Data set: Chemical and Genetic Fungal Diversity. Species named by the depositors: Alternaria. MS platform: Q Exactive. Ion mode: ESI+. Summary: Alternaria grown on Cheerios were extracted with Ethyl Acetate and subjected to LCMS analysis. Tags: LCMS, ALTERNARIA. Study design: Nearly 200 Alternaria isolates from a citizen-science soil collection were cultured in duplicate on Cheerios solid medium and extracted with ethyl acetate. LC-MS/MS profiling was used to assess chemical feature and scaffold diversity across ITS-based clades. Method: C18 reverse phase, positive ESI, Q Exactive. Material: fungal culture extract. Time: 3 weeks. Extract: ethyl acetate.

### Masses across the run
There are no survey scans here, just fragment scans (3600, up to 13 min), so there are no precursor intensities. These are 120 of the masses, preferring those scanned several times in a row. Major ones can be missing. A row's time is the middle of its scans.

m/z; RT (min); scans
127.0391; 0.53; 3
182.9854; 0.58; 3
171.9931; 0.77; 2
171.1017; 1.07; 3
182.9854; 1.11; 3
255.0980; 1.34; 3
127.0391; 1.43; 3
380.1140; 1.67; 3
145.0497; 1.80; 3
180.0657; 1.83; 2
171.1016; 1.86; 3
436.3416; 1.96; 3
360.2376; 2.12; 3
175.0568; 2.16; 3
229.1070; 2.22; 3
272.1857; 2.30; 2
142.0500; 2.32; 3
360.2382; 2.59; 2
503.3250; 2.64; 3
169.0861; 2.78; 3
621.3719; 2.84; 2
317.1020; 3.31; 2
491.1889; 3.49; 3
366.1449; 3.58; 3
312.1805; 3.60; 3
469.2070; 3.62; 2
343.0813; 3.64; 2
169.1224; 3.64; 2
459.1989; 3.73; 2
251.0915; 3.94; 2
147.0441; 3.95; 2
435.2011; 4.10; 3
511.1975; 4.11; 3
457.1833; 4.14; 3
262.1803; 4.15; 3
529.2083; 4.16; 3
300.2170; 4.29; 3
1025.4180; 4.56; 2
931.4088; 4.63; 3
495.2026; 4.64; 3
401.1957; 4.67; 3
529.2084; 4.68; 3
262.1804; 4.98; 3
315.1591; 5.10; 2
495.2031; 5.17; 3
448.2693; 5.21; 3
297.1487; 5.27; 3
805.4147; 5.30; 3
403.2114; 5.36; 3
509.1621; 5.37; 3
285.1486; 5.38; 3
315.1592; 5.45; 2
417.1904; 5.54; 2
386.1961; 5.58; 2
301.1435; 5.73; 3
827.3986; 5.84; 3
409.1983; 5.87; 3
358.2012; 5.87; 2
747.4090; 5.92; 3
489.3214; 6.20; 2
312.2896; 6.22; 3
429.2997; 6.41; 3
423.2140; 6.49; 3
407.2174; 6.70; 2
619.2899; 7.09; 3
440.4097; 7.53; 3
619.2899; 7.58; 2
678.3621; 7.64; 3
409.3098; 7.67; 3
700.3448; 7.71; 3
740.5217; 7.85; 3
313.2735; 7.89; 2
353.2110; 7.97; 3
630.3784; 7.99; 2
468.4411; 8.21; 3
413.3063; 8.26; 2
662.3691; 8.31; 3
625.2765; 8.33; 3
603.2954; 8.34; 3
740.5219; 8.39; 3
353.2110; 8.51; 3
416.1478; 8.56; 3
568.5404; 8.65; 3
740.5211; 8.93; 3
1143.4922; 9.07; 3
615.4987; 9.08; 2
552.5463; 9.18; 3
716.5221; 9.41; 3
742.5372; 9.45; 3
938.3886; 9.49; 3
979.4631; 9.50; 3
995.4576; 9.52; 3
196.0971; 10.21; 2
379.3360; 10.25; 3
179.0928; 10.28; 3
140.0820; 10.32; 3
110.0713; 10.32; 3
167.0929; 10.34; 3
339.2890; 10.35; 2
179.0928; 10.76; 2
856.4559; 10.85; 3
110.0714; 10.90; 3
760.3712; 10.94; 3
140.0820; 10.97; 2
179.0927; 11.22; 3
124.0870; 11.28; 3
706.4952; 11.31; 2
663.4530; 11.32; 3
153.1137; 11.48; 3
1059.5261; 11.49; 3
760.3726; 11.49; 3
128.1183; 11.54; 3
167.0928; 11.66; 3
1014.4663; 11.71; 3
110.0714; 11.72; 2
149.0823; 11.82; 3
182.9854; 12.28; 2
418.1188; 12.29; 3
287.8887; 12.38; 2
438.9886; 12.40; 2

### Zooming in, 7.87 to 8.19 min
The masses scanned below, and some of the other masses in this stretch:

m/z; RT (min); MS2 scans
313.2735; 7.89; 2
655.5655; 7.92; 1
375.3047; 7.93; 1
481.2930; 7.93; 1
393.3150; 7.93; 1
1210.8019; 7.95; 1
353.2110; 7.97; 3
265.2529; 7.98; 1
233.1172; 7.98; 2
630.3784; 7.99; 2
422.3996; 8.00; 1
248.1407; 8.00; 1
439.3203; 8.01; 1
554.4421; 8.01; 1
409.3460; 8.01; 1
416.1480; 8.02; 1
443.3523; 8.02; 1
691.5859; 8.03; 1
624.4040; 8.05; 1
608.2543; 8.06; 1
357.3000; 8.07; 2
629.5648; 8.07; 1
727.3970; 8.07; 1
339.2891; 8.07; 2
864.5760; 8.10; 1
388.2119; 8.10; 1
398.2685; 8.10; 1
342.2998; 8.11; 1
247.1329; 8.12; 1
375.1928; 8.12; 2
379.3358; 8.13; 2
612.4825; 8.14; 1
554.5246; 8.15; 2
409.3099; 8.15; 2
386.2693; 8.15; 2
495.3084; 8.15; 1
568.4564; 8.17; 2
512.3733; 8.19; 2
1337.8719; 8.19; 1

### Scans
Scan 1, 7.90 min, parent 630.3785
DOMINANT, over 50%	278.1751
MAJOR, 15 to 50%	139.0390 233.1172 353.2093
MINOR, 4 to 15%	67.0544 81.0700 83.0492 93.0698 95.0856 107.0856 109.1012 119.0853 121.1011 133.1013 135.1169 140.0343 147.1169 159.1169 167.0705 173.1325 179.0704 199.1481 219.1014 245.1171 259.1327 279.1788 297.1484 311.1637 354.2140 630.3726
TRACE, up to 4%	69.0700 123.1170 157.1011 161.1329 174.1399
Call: Small ions: 173.1325 C13H17+, 159.1169 C12H15+, 147.1169 C11H15+, 139.0390 C7H7O3+, 135.1169 C10H15+, 121.1011 C9H13+, 109.1012 C8H13+, 107.0856 C8H11+, 95.0856 C7H11+, 81.0700 C6H9+.

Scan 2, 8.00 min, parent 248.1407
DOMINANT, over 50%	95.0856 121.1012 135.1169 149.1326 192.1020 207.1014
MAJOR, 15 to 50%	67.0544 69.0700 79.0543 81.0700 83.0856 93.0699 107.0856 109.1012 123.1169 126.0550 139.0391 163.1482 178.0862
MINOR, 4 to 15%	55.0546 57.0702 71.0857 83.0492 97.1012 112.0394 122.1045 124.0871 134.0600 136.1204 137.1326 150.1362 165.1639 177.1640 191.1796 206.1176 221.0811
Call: Small ions: 165.1639 C12H21+, 149.1326 C11H17+, 137.1326 C10H17+, 135.1169 C10H15+, 126.0550 C6H8NO2+, 124.0871 C6H10N3+, 123.1169 C9H15+, 121.1012 C9H13+, 112.0394 C5H6NO2+, 109.1012 C8H13+, 107.0856 C8H11+, 97.1012 C7H13+, 95.0856 C7H11+, 93.0699 C7H9+, 83.0856 C6H11+, 83.0492 C5H7O+, 81.0700 C6H9+, 79.0543 C6H7+, 71.0857 C5H11+, 69.0700 C5H9+, 67.0544 C5H7+, 57.0702 C4H9+, 55.0546 C4H7+.

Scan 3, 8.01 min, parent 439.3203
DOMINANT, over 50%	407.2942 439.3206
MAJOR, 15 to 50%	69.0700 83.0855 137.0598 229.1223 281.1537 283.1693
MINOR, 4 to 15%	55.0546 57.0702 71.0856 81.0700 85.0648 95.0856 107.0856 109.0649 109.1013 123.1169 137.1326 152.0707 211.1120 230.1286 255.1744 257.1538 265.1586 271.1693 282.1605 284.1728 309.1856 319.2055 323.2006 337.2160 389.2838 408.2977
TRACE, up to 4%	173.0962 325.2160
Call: Ion formula probably C29H43O3+.
Peak assignments:
439.3206 C29H43O3+ precursor
407.2942 C28H39O2+ (CH4O lost)
389.2838 C28H37O+
337.2160 C23H29O2+
325.2160 C22H29O2+
323.2006 C22H27O2+
309.1856 C21H25O2+
283.1693 C19H23O2+
282.1605 C19H22O2+•
281.1537 C19H21O2+
271.1693 C18H23O2+
265.1586 C19H21O+
257.1538 C17H21O2+
255.1744 C18H23O+
229.1223 C15H17O2+
211.1120 C15H15O+
173.0962 C12H13O+
137.1326 C10H17+
137.0598 C8H9O2+
123.1169 C9H15+
109.1013 C8H13+
109.0649 C7H9O+
107.0856 C8H11+
95.0856 C7H11+
85.0648 C5H9O+
83.0855 C6H11+
81.0700 C6H9+
71.0856 C5H11+
69.0700 C5H9+
57.0702 C4H9+
55.0546 C4H7+

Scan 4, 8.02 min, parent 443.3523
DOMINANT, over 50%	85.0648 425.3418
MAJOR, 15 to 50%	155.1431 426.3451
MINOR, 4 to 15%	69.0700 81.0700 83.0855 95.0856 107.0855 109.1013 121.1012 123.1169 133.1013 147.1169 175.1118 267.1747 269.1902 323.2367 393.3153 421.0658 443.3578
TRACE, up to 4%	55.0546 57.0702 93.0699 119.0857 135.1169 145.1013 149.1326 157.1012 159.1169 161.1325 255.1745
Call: Composition C29H47O3+; not identified further. Class: Steroids and steroid derivatives.
Peak assignments:
425.3418 C29H45O2+ (H2O lost)
393.3153 C28H41O+
269.1902 C19H25O+
175.1118 C12H15O+
155.1431 C10H19O+
147.1169 C11H15+
133.1013 C10H13+
123.1169 C9H15+
121.1012 C9H13+
109.1013 C8H13+
107.0855 C8H11+
95.0856 C7H11+
85.0648 C5H9O+
83.0855 C6H11+
81.0700 C6H9+
69.0700 C5H9+

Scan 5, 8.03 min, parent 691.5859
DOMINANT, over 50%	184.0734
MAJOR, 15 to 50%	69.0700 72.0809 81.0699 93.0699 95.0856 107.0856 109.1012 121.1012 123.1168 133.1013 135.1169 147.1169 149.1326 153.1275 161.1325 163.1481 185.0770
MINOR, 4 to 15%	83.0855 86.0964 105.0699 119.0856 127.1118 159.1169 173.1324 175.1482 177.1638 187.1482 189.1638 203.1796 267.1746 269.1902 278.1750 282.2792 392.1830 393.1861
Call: Small ions: 173.1324 C13H17+, 163.1481 C12H19+, 161.1325 C12H17+, 159.1169 C12H15+, 153.1275 C10H17O+, 149.1326 C11H17+, 147.1169 C11H15+, 135.1169 C10H15+, 133.1013 C10H13+, 127.1118 C8H15O+, 123.1168 C9H15+, 121.1012 C9H13+, 119.0856 C9H11+, 109.1012 C8H13+, 107.0856 C8H11+, 105.0699 C8H9+, 95.0856 C7H11+, 93.0699 C7H9+, 86.0964 C5H12N+, 83.0855 C6H11+, 81.0699 C6H9+, 72.0809 C4H10N+, 69.0700 C5H9+.

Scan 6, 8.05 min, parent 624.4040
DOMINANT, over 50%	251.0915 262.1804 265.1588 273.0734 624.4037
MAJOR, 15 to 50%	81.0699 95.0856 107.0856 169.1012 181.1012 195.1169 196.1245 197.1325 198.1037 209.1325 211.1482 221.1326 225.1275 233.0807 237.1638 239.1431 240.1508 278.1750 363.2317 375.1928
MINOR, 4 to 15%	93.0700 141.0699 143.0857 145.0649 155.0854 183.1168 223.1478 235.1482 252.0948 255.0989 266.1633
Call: Small ions: 169.1012 C13H13+, 155.0854 C12H11+, 143.0857 C11H11+, 141.0699 C11H9+, 107.0856 C8H11+, 95.0856 C7H11+, 93.0700 C7H9+, 81.0699 C6H9+.

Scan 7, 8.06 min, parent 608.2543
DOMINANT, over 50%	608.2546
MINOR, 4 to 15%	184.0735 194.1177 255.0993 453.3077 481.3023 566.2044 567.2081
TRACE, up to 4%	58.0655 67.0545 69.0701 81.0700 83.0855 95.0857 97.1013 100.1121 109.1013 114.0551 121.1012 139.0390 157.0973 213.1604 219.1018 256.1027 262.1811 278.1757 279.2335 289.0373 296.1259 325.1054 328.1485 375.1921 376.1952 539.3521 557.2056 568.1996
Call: Small ions: 157.0973 C7H13N2O2+, 139.0390 C7H7O3+, 121.1012 C9H13+, 114.0551 C5H8NO2+, 109.1013 C8H13+, 100.1121 C6H14N+, 97.1013 C7H13+, 95.0857 C7H11+, 83.0855 C6H11+, 81.0700 C6H9+, 69.0701 C5H9+, 67.0545 C5H7+, 58.0655 C3H8N+.

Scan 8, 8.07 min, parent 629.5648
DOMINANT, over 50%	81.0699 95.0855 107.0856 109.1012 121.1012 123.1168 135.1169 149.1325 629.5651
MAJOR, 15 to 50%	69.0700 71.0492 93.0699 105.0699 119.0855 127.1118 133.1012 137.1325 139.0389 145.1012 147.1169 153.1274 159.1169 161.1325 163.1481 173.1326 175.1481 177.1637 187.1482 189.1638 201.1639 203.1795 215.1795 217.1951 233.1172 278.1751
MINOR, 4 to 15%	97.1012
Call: Formula candidates: C45H73O+, score 0.61; C37H77N2O3S+, score 0.32. Top candidate: [M+H]+ of C45H72O. If C45H73O+: fragment formulas: 217.1951 C16H25+, 215.1795 C16H23+, 203.1795 C15H23+, 201.1639 C15H21+, 189.1638 C14H21+, 187.1482 C14H19+, 177.1637 C13H21+, 175.1481 C13H19+, 173.1326 C13H17+, 163.1481 C12H19+, 161.1325 C12H17+, 159.1169 C12H15+, 153.1274 C10H17O+, 149.1325 C11H17+, 147.1169 C11H15+, 145.1012 C11H13+, 137.1325 C10H17+, 135.1169 C10H15+, 133.1012 C10H13+, 127.1118 C8H15O+, 123.1168 C9H15+, 121.1012 C9H13+, 119.0855 C9H11+, 109.1012 C8H13+, 107.0856 C8H11+, 105.0699 C8H9+, 97.1012 C7H13+, 95.0855 C7H11+, 93.0699 C7H9+, 81.0699 C6H9+, 71.0492 C4H7O+, 69.0700 C5H9+.

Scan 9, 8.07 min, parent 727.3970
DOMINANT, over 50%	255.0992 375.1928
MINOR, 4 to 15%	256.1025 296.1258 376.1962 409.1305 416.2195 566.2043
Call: Composition C46H56NaO6+; not identified further. This ion alone may not settle the call.
Peak assignments:
416.2195 C24H32O6+•
375.1928 C23H28NaO3+
255.0992 C14H16NaO3+

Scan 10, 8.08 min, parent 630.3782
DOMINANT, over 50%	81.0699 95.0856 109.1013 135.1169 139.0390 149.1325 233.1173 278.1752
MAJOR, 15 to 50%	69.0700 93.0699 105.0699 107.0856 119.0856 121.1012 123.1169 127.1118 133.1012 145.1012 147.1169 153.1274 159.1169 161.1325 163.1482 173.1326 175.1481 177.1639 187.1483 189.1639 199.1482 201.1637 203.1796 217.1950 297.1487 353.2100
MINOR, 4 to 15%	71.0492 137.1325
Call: Small ions: 173.1326 C13H17+, 163.1482 C12H19+, 161.1325 C12H17+, 159.1169 C12H15+, 153.1274 C10H17O+, 149.1325 C11H17+, 147.1169 C11H15+, 145.1012 C11H13+, 139.0390 C7H7O3+, 137.1325 C10H17+, 135.1169 C10H15+, 133.1012 C10H13+, 127.1118 C8H15O+, 123.1169 C9H15+, 121.1012 C9H13+, 119.0856 C9H11+, 109.1013 C8H13+, 107.0856 C8H11+, 105.0699 C8H9+, 95.0856 C7H11+, 93.0699 C7H9+, 81.0699 C6H9+, 71.0492 C4H7O+, 69.0700 C5H9+. Formula candidates: C39H52NO6+, score 0.45; C32H57NO9P+, score 0.11.

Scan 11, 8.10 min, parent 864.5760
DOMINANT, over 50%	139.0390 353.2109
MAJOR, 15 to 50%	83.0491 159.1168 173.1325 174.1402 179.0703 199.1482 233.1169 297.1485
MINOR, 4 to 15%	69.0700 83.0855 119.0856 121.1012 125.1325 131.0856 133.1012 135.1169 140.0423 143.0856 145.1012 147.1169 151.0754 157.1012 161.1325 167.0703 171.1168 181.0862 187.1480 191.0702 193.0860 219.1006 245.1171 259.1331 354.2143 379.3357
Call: Small ions: 173.1325 C13H17+, 171.1168 C13H15+, 161.1325 C12H17+, 159.1168 C12H15+, 157.1012 C12H13+, 147.1169 C11H15+, 145.1012 C11H13+, 143.0856 C11H11+, 139.0390 C7H7O3+, 135.1169 C10H15+, 133.1012 C10H13+, 121.1012 C9H13+, 119.0856 C9H11+, 83.0491 C5H7O+, 69.0700 C5H9+.

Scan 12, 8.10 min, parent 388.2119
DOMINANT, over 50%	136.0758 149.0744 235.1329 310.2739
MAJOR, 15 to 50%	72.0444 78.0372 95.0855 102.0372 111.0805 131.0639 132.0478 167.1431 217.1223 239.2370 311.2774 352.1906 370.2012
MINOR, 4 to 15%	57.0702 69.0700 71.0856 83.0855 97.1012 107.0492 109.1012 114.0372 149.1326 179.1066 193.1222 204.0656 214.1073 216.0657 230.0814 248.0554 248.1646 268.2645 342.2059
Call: Ion C22H30NO5+, likely [M+H]+ of C22H29NO5; structure open.
Peak assignments:
370.2012 C22H28NO4+ (H2O lost)
352.1906 C22H26NO3+ (2 H2O lost)
342.2059 C21H28NO3+ (CH2O2 lost)
248.1646 C15H22NO2+
248.0554 C12H10NO5+
235.1329 C14H19O3+
230.0814 C13H12NO3+
217.1223 C14H17O2+
216.0657 C12H10NO3+
214.1073 C10H16NO4+
204.0656 C11H10NO3+
193.1222 C12H17O2+
179.1066 C11H15O2+
167.1431 C11H19O+
149.1326 C11H17+
136.0758 C8H10NO+
111.0805 C7H11O+
109.1012 C8H13+
107.0492 C7H7O+
97.1012 C7H13+
95.0855 C7H11+
83.0855 C6H11+
72.0444 C3H6NO+
71.0856 C5H11+
69.0700 C5H9+
57.0702 C4H9+
Possible structures for C22H29NO5 [M+H]+ (probability):
CCC(C)CC(C)C=C(C)C(O)=C1C(=O)NC(C(O)c2ccc(O)cc2)C1=O (in silico) (0.14)
something else (0.86)

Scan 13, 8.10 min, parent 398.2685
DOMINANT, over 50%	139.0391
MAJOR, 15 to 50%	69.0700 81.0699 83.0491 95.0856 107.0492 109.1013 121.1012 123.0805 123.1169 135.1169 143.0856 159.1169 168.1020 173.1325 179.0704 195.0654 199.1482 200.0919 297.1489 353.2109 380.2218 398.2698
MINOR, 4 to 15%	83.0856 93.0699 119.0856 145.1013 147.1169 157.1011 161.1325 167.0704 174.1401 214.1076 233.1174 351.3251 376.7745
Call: Ion formula probably C25H36NO3+.
Peak assignments:
398.2698 C25H36NO3+ precursor
353.2109 C23H29O3+ (C2H7N lost)
297.1489 C19H21O3+
233.1174 C14H17O3+
199.1482 C15H19+
179.0704 C10H11O3+
174.1401 C13H18+•
173.1325 C13H17+
168.1020 C9H14NO2+
167.0704 C9H11O3+
161.1325 C12H17+
159.1169 C12H15+
157.1011 C12H13+
147.1169 C11H15+
145.1013 C11H13+
143.0856 C11H11+
139.0391 C7H7O3+
135.1169 C10H15+
123.1169 C9H15+
123.0805 C8H11O+
121.1012 C9H13+
119.0856 C9H11+
109.1013 C8H13+
107.0492 C7H7O+
95.0856 C7H11+
93.0699 C7H9+
83.0856 C6H11+
83.0491 C5H7O+
81.0699 C6H9+
69.0700 C5H9+
Possible structures for C25H35NO3 [M+H]+ (probability):
CC(C=CC1=C(C)CCCC1(C)C)=CC=CC(C)=CCOC(=O)C1CCC(=O)N1 (0.10)
something else (0.90)

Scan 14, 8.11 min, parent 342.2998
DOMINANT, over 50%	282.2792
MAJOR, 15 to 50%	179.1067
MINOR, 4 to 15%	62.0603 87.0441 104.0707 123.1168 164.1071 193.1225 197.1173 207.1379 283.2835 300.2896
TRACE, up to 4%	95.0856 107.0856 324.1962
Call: Ion formula probably C20H40NO3+.
Peak assignments:
300.2896 C18H38NO2+ (C2H2O lost)
282.2792 C18H36NO+ (C2H4O2 lost)
179.1067 C11H15O2+
164.1071 C10H14NO+
123.1168 C9H15+
104.0707 C4H10NO2+
87.0441 C4H7O2+
62.0603 C2H8NO+

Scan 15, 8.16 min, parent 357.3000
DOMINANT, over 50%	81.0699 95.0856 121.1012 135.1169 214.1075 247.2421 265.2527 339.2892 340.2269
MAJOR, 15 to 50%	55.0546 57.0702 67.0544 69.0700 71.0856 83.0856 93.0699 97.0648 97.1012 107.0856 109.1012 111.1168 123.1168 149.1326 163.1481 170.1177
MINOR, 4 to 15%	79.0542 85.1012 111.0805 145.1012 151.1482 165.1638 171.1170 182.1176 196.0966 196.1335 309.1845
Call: Composition C21H41O4+; not identified further. Class: Glycerolipids.
Peak assignments:
339.2892 C21H39O3+ (H2O lost)
265.2527 C18H33O+ (C3H8O3 lost)
247.2421 C18H31+
171.1170 C13H15+
165.1638 C12H21+
163.1481 C12H19+
151.1482 C11H19+
149.1326 C11H17+
145.1012 C11H13+
135.1169 C10H15+
123.1168 C9H15+
121.1012 C9H13+
111.1168 C8H15+
111.0805 C7H11O+
109.1012 C8H13+
107.0856 C8H11+
97.1012 C7H13+
97.0648 C6H9O+
95.0856 C7H11+
93.0699 C7H9+
85.1012 C6H13+
83.0856 C6H11+
81.0699 C6H9+
79.0542 C6H7+
71.0856 C5H11+
69.0700 C5H9+
67.0544 C5H7+
57.0702 C4H9+
55.0546 C4H7+

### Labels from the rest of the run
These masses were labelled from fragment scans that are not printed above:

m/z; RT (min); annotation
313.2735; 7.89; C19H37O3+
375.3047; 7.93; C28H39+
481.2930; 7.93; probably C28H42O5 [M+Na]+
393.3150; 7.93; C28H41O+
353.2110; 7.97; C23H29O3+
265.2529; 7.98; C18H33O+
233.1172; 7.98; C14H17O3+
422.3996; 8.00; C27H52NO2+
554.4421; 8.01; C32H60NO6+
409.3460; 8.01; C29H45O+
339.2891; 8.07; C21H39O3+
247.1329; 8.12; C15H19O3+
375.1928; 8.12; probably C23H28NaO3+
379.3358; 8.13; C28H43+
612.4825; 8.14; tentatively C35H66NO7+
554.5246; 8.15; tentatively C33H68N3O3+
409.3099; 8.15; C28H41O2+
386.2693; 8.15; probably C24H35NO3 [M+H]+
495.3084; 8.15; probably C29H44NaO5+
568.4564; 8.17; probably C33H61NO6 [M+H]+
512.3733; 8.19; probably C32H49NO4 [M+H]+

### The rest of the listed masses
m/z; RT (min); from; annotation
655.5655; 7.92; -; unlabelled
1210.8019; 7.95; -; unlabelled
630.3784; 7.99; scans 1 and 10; unlabelled
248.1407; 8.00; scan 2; unlabelled
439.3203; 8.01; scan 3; tentatively C29H43O3+
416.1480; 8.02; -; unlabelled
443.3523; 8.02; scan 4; C29H47O3+
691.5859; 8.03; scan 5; unlabelled
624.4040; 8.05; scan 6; unlabelled
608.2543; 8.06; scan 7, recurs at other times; unlabelled (perhaps background, or a peak's tail)
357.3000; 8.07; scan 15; C21H41O4+
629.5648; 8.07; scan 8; unlabelled
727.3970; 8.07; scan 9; probably C46H56NaO6+
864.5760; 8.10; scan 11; unlabelled
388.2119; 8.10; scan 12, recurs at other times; probably C22H29NO5 [M+H]+ (perhaps background, or a peak's tail)
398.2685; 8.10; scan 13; tentatively C25H36NO3+
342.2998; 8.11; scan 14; tentatively C20H40NO3+
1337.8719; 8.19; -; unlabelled